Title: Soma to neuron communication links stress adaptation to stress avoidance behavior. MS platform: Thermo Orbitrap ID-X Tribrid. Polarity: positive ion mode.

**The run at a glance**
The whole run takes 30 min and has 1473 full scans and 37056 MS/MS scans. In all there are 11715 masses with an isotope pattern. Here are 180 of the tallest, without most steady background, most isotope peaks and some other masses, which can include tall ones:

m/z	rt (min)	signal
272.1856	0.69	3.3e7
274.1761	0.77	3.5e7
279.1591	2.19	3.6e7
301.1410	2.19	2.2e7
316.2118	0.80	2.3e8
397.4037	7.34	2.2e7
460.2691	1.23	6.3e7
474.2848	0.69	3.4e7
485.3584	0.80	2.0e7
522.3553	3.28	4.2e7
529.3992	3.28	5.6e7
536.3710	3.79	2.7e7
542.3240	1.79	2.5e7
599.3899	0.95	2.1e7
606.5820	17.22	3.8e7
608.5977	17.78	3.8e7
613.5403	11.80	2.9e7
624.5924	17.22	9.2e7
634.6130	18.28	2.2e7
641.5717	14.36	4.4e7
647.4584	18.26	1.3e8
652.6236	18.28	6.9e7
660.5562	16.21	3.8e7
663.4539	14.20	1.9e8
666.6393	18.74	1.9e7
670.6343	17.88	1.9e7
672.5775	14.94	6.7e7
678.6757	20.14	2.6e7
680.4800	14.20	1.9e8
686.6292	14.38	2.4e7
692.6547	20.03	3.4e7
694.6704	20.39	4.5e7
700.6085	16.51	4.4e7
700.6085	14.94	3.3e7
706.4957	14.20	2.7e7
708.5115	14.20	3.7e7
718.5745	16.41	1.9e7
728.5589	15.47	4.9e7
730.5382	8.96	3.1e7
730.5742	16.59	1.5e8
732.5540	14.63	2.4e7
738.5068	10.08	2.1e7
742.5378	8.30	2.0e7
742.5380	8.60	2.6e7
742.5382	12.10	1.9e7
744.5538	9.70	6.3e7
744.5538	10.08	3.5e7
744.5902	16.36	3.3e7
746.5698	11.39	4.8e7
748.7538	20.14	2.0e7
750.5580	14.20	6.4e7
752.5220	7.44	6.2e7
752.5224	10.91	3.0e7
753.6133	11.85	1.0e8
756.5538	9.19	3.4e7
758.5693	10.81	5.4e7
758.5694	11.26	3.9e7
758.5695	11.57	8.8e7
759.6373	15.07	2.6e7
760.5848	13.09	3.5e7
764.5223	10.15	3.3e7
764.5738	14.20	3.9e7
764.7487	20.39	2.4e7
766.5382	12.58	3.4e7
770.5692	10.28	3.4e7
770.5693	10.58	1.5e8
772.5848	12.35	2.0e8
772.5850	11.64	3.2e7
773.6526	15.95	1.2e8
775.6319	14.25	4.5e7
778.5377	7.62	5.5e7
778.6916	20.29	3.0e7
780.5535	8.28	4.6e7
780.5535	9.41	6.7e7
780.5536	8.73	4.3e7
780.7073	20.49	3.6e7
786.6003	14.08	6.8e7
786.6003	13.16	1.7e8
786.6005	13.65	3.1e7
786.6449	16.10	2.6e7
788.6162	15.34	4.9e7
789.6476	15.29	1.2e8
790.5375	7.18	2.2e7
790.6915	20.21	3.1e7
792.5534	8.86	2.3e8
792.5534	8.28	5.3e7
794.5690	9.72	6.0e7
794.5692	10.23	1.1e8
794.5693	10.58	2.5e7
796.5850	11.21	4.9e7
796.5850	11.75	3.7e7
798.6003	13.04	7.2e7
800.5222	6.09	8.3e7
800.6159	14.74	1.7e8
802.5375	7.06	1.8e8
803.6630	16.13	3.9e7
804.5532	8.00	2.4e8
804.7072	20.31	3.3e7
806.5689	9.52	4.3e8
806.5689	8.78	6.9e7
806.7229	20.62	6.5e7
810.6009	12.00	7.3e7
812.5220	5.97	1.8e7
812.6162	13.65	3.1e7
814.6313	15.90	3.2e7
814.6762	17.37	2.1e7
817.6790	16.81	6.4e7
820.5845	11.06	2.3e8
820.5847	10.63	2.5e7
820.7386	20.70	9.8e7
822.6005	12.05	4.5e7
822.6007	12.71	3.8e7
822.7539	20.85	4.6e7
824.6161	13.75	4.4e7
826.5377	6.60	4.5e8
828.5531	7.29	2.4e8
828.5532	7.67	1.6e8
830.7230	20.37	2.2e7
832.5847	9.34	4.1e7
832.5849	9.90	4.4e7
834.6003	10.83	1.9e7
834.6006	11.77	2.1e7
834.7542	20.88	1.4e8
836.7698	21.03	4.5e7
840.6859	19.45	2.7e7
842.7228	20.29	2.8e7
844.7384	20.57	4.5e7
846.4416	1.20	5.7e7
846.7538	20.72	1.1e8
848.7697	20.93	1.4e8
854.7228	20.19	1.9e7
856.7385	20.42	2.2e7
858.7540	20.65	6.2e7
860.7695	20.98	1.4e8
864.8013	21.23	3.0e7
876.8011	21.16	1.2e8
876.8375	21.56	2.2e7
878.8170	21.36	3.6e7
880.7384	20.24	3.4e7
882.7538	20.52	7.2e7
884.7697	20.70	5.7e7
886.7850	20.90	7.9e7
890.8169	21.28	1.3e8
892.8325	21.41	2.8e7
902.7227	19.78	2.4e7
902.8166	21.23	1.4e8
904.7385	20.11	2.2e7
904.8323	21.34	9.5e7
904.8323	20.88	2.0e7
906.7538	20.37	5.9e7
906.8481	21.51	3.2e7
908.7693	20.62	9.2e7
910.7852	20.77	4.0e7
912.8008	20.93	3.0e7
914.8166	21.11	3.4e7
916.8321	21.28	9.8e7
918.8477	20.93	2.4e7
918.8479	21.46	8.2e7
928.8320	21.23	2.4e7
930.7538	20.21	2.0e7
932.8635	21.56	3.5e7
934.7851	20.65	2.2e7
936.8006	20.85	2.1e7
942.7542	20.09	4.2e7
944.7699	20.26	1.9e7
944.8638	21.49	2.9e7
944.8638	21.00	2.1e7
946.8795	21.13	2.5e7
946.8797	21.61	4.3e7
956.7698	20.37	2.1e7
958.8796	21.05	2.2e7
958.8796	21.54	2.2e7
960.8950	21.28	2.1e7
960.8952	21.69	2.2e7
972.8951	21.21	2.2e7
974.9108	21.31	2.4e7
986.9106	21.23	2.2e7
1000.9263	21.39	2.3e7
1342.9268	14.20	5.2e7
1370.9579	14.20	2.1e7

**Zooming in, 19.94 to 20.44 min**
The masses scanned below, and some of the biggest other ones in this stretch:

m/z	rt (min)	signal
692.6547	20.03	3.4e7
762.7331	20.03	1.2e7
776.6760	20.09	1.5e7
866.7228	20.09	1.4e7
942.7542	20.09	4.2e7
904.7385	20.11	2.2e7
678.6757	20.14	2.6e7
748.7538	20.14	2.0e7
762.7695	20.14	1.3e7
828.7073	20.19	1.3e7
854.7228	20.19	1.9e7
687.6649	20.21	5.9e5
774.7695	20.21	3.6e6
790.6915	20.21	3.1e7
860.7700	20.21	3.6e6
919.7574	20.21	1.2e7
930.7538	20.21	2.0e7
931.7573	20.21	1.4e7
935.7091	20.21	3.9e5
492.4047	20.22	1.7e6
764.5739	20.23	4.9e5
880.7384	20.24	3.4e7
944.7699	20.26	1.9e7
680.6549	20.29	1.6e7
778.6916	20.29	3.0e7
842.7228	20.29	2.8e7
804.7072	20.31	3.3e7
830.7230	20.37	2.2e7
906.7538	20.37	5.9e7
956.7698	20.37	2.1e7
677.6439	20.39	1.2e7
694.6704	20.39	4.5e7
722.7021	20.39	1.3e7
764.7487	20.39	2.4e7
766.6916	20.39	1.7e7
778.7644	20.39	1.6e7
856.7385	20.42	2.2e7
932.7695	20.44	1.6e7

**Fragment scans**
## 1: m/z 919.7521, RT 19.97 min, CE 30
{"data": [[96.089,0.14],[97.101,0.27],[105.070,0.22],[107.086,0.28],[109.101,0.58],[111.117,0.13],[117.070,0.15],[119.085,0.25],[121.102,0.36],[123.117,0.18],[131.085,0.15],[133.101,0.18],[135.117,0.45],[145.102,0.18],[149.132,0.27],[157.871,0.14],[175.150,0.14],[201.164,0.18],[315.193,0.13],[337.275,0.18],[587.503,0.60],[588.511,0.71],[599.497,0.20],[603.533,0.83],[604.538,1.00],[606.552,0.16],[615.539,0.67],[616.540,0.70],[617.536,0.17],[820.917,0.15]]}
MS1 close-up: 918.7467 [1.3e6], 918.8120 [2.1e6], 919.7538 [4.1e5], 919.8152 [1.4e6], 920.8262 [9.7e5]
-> Ion formula probably C58H99N2O6+. Another ion of the same compound would help confirm this. The spectrum may be mixed.
Annotated peaks:
- 97.101 = C7H13+
- 105.070 = C8H9+
- 107.086 = C8H11+
- 109.101 = C8H13+
- 111.117 = C8H15+
- 117.070 = C9H9+
- 119.085 = C9H11+
- 121.102 = C9H13+
- 123.117 = C9H15+
- 131.085 = C10H11+
- 133.101 = C10H13+
- 135.117 = C10H15+
- 145.102 = C11H13+
- 149.132 = C11H17+
- 201.164 = C15H21+
- 587.503 = C38H67O4+
- 588.511 = C41H66NO+
- 599.497 = C34H67N2O6+
- 603.533 = C39H71O4+
- 616.540 = C40H72O4+•
- 617.536 = C39H71NO4+•

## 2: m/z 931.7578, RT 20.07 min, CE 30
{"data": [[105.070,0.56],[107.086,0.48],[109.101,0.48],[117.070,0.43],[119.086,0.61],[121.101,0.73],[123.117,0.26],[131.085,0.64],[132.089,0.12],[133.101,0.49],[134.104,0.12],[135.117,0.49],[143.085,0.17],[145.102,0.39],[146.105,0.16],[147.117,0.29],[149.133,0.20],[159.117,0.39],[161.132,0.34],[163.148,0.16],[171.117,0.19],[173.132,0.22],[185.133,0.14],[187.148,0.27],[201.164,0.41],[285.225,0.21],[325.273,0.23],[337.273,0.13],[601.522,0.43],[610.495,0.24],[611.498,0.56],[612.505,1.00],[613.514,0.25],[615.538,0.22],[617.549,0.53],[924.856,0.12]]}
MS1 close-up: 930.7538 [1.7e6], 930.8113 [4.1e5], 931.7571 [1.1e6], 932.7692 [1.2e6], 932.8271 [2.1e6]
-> Ion formula C60H100NO6+; adduct and structure open. What was isolated is the M+1 isotope of that ion.

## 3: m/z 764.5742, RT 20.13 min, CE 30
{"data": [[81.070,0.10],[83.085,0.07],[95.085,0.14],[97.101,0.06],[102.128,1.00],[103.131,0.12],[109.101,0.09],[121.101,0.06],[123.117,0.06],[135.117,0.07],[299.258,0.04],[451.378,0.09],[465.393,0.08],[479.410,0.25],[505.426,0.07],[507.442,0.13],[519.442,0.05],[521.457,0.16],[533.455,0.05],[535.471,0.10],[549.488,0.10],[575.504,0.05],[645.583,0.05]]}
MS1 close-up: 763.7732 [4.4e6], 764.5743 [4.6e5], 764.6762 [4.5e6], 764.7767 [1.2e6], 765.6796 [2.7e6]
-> Low-mass fragments fit 135.117 C10H15+, 123.117 C9H15+, 121.101 C9H13+, 109.101 C8H13+, 102.128 C6H16N+, 97.101 C7H13+, 95.085 C7H11+, 83.085 C6H11+, 81.070 C6H9+. Formula: undetermined. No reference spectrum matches. The spectrum may be mixed.

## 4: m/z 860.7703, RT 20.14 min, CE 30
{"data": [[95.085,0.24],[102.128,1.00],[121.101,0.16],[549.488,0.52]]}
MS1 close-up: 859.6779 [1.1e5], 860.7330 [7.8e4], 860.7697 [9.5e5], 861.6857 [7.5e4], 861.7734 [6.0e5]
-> Ion formula C54H102NO6+; adduct and structure open. Likely class: Glycerolipids.
Annotated peaks:
- 95.085 = C7H11+
- 121.101 = C9H13+
- 549.488 = C35H65O4+

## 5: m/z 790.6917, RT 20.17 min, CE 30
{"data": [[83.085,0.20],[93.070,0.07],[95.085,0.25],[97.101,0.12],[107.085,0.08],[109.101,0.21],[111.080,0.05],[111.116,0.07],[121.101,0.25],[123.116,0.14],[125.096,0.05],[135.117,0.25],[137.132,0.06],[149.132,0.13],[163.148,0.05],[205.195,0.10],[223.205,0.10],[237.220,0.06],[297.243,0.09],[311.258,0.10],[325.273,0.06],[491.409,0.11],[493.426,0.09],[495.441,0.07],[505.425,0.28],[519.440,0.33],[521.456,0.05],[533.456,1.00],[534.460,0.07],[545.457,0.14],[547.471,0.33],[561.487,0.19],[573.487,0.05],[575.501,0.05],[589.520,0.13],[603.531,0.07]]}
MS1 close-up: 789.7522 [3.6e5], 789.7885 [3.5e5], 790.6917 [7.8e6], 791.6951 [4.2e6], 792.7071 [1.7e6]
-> triacylglycerol; TG 46:3; C49H88O6; [M+NH4]+. Sum composition; the individual chains are not resolved.
Annotated peaks:
- 83.085 = C6H11+
- 93.070 = C7H9+
- 95.085 = C7H11+
- 97.101 = C7H13+
- 107.085 = C8H11+
- 109.101 = C8H13+
- 111.080 = C7H11O+
- 111.116 = C8H15+
- 121.101 = C9H13+
- 123.116 = C9H15+
- 125.096 = C8H13O+
- 135.117 = C10H15+
- 137.132 = C10H17+
- 149.132 = C11H17+
- 163.148 = C12H19+
- 205.195 = C15H25+
- 223.205 = C15H27O+
- 237.220 = C16H29O+
- 297.243 = C18H33O3+
- 311.258 = C19H35O3+
- 325.273 = C20H37O3+
- 491.409 = C31H55O4+
- 493.426 = C31H57O4+
- 495.441 = C31H59O4+
- 505.425 = C32H57O4+
- 519.440 = C33H59O4+
- 521.456 = C33H61O4+
- 533.456 = C34H61O4+
- 545.457 = C35H61O4+
- 547.471 = C35H63O4+
- 561.487 = C36H65O4+
- 573.487 = C37H65O4+
- 575.501 = C37H67O4+

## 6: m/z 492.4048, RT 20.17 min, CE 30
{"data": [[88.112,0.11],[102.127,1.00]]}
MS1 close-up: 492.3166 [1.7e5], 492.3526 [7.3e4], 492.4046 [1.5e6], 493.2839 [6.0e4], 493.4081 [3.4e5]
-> Ion formula probably C30H54NO4+.
Annotated peaks:
- 88.112 = C5H14N+
- 102.127 = C6H16N+

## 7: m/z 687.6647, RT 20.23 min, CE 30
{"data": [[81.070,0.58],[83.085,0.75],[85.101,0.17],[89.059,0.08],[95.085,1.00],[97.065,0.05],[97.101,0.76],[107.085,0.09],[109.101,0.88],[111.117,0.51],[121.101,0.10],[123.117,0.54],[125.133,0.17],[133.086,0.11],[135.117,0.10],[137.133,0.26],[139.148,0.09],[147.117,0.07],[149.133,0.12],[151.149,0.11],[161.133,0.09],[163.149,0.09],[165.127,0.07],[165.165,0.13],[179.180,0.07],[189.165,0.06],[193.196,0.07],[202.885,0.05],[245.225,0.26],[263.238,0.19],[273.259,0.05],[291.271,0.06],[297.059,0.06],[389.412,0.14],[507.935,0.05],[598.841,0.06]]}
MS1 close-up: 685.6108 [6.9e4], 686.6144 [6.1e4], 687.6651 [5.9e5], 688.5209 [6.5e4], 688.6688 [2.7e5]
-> Ion C46H87O3+, likely [M+H]+ of C46H86O3; structure open.
Annotated peaks:
- 81.070 = C6H9+
- 83.085 = C6H11+
- 85.101 = C6H13+
- 95.085 = C7H11+
- 97.065 = C6H9O+
- 97.101 = C7H13+
- 107.085 = C8H11+
- 109.101 = C8H13+
- 111.117 = C8H15+
- 121.101 = C9H13+
- 123.117 = C9H15+
- 125.133 = C9H17+
- 135.117 = C10H15+
- 137.133 = C10H17+
- 139.148 = C10H19+
- 147.117 = C11H15+
- 149.133 = C11H17+
- 161.133 = C12H17+
- 163.149 = C12H19+
- 165.127 = C11H17O+
- 179.180 = C13H23+
- 193.196 = C14H25+

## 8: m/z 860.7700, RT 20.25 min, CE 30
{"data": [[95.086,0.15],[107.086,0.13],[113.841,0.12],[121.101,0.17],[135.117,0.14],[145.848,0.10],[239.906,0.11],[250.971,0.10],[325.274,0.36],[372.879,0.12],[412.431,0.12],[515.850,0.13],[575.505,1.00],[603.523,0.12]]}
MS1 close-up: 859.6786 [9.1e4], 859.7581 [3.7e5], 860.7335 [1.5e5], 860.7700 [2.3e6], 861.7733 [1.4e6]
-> [M+NH4]+ of TG 51:3, C54H98O6 (rule-based lipid annotation). Only the total of carbons and double bonds is known.
Annotated peaks:
- 95.086 = C7H11+
- 107.086 = C8H11+
- 121.101 = C9H13+
- 135.117 = C10H15+
- 603.523 = C38H69NO4+•

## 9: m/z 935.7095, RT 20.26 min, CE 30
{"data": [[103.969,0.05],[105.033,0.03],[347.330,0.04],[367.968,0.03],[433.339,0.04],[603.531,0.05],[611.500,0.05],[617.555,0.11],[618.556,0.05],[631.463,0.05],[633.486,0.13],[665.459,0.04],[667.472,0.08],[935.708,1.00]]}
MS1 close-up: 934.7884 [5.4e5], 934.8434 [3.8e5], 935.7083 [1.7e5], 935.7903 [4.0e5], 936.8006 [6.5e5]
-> Ion formula probably C60H96NaO6+. The spectrum may be mixed.
Annotated peaks:
- 105.033 = C7H5O+
- 347.330 = C24H43O+
- 603.531 = C37H72NaO4+
- 611.500 = C38H68NaO4+
- 633.486 = C42H65O4+
- 667.472 = C45H63O4+
- 935.708 = precursor

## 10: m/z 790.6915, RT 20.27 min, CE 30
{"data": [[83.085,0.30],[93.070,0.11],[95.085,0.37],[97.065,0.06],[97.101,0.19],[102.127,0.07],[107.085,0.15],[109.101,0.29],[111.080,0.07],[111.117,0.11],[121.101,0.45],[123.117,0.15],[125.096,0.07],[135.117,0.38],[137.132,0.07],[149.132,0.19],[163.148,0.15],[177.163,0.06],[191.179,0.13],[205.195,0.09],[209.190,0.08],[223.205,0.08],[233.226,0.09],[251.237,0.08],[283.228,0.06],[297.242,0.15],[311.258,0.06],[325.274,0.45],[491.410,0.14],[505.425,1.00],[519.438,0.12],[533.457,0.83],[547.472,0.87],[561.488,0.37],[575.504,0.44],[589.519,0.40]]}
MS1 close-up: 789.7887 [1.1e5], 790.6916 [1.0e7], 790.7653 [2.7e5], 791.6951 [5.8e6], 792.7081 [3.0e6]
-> triacylglycerol; TG 46:3; C49H88O6; [M+NH4]+. Sum composition; the individual chains are not resolved.
Annotated peaks:
- 83.085 = C6H11+
- 93.070 = C7H9+
- 95.085 = C7H11+
- 97.065 = C6H9O+
- 97.101 = C7H13+
- 102.127 = C6H16N+
- 107.085 = C8H11+
- 109.101 = C8H13+
- 111.080 = C7H11O+
- 111.117 = C8H15+
- 121.101 = C9H13+
- 123.117 = C9H15+
- 125.096 = C8H13O+
- 135.117 = C10H15+
- 137.132 = C10H17+
- 149.132 = C11H17+
- 163.148 = C12H19+
- 177.163 = C13H21+
- 191.179 = C14H23+
- 205.195 = C15H25+
- 209.190 = C14H25O+
- 223.205 = C15H27O+
- 233.226 = C17H29+
- 251.237 = C17H31O+
- 297.242 = C18H33O3+
- 311.258 = C19H35O3+
- 325.274 = C20H37O3+
- 491.410 = C31H55O4+
- 505.425 = C32H57O4+
- 533.457 = C34H61O4+
- 547.472 = C35H63O4+
- 561.488 = C36H65O4+
- 575.504 = C37H67O4+
- 589.519 = C38H69O4+

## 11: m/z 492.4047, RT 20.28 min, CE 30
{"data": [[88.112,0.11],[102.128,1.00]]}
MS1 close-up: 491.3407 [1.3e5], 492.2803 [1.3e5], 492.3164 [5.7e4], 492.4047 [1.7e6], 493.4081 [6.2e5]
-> Ion formula probably C30H54NO4+.
Annotated peaks:
- 88.112 = C5H14N+
- 102.128 = C6H16N+

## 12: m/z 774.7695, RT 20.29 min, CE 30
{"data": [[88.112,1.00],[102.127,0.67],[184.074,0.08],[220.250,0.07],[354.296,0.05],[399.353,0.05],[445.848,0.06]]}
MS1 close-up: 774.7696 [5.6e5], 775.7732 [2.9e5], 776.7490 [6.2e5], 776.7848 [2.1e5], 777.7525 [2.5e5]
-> Low-mass fragments fit 102.127 C6H16N+, 88.112 C5H14N+. Formula: undetermined. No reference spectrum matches.

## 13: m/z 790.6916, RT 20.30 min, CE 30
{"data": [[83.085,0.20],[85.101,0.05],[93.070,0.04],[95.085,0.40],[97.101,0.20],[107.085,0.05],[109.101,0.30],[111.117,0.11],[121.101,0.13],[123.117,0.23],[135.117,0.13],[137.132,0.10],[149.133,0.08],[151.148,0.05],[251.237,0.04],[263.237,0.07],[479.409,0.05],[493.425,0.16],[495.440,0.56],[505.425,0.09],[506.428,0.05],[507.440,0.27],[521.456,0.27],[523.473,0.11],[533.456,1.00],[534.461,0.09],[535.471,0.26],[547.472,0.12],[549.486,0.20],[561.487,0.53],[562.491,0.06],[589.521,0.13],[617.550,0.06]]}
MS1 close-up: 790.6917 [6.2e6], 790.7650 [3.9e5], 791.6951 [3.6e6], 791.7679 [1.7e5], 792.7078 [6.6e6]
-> [M+NH4]+ of TG 46:3, C49H88O6 (rule-based lipid annotation).
Annotated peaks:
- 83.085 = C6H11+
- 85.101 = C6H13+
- 93.070 = C7H9+
- 95.085 = C7H11+
- 97.101 = C7H13+
- 107.085 = C8H11+
- 109.101 = C8H13+
- 111.117 = C8H15+
- 121.101 = C9H13+
- 123.117 = C9H15+
- 135.117 = C10H15+
- 137.132 = C10H17+
- 149.133 = C11H17+
- 151.148 = C11H19+
- 251.237 = C17H31O+
- 263.237 = C18H31O+
- 479.409 = C30H55O4+
- 493.425 = C31H57O4+
- 495.440 = C31H59O4+
- 505.425 = C32H57O4+
- 507.440 = C32H59O4+
- 521.456 = C33H61O4+
- 523.473 = C33H63O4+
- 533.456 = C34H61O4+
- 535.471 = C34H63O4+
- 547.472 = C35H63O4+
- 549.486 = C35H65O4+
- 561.487 = C36H65O4+
- 617.550 = C40H73O4+ (loss of C9H19NO2)

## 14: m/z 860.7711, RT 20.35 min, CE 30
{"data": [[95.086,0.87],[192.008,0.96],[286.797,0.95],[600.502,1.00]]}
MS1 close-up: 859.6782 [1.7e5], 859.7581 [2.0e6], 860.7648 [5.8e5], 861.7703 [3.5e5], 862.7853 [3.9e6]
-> Ion formula probably C54H102NO6+. This scan alone may not settle the call.

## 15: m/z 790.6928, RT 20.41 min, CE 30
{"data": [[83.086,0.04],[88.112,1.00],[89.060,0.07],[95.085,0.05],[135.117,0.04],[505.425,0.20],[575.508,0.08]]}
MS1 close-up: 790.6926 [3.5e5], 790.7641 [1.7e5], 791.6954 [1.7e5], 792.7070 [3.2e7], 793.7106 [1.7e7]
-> Ion formula probably C49H92NO6+.
Annotated peaks:
- 83.086 = C6H11+
- 95.085 = C7H11+
- 135.117 = C10H15+
- 505.425 = C32H57O4+

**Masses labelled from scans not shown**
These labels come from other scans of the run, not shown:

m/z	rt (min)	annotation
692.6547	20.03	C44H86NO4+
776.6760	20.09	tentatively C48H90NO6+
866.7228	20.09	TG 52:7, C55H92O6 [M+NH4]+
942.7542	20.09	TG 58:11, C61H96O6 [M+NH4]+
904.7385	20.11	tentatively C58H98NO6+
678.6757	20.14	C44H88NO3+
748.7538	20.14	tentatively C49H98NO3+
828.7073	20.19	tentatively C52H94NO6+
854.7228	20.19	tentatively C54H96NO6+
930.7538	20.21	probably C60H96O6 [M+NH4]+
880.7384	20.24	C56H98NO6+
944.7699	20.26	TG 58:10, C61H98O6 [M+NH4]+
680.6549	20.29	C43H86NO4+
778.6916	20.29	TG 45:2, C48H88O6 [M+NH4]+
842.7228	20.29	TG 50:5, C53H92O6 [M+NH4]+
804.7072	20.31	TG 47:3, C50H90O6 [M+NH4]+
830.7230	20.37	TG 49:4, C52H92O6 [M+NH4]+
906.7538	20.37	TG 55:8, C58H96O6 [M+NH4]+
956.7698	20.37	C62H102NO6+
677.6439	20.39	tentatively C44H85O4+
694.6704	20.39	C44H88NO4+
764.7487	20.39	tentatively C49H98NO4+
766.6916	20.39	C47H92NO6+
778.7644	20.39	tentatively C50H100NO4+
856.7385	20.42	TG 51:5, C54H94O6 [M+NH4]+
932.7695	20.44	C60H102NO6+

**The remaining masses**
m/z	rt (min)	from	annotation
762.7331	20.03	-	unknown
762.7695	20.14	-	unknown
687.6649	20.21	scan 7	probably C46H86O3 [M+H]+
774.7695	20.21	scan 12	unknown
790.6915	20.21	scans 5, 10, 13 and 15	TG 46:3, C49H88O6 [M+NH4]+
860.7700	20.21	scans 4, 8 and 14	TG 51:3, C54H98O6 [M+NH4]+
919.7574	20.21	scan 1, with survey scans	probably an isotope peak of 918.7540, and not the ion that its scan alone suggests
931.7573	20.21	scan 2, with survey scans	probably an isotope peak of 930.7538
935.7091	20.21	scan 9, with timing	probably [M+Na]+ of the molecule that gives 930.7538 (C60H96O6)
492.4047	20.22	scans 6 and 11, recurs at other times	tentatively C30H54NO4+ (perhaps background, or a peak's tail)
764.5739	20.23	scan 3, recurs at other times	unknown (perhaps background, or a peak's tail)
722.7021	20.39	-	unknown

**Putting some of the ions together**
- At 20.21 min, 2 masses probably come from one molecule, C60H96O6: 930.7538 [M+NH4]+ and 935.7091 [M+Na]+.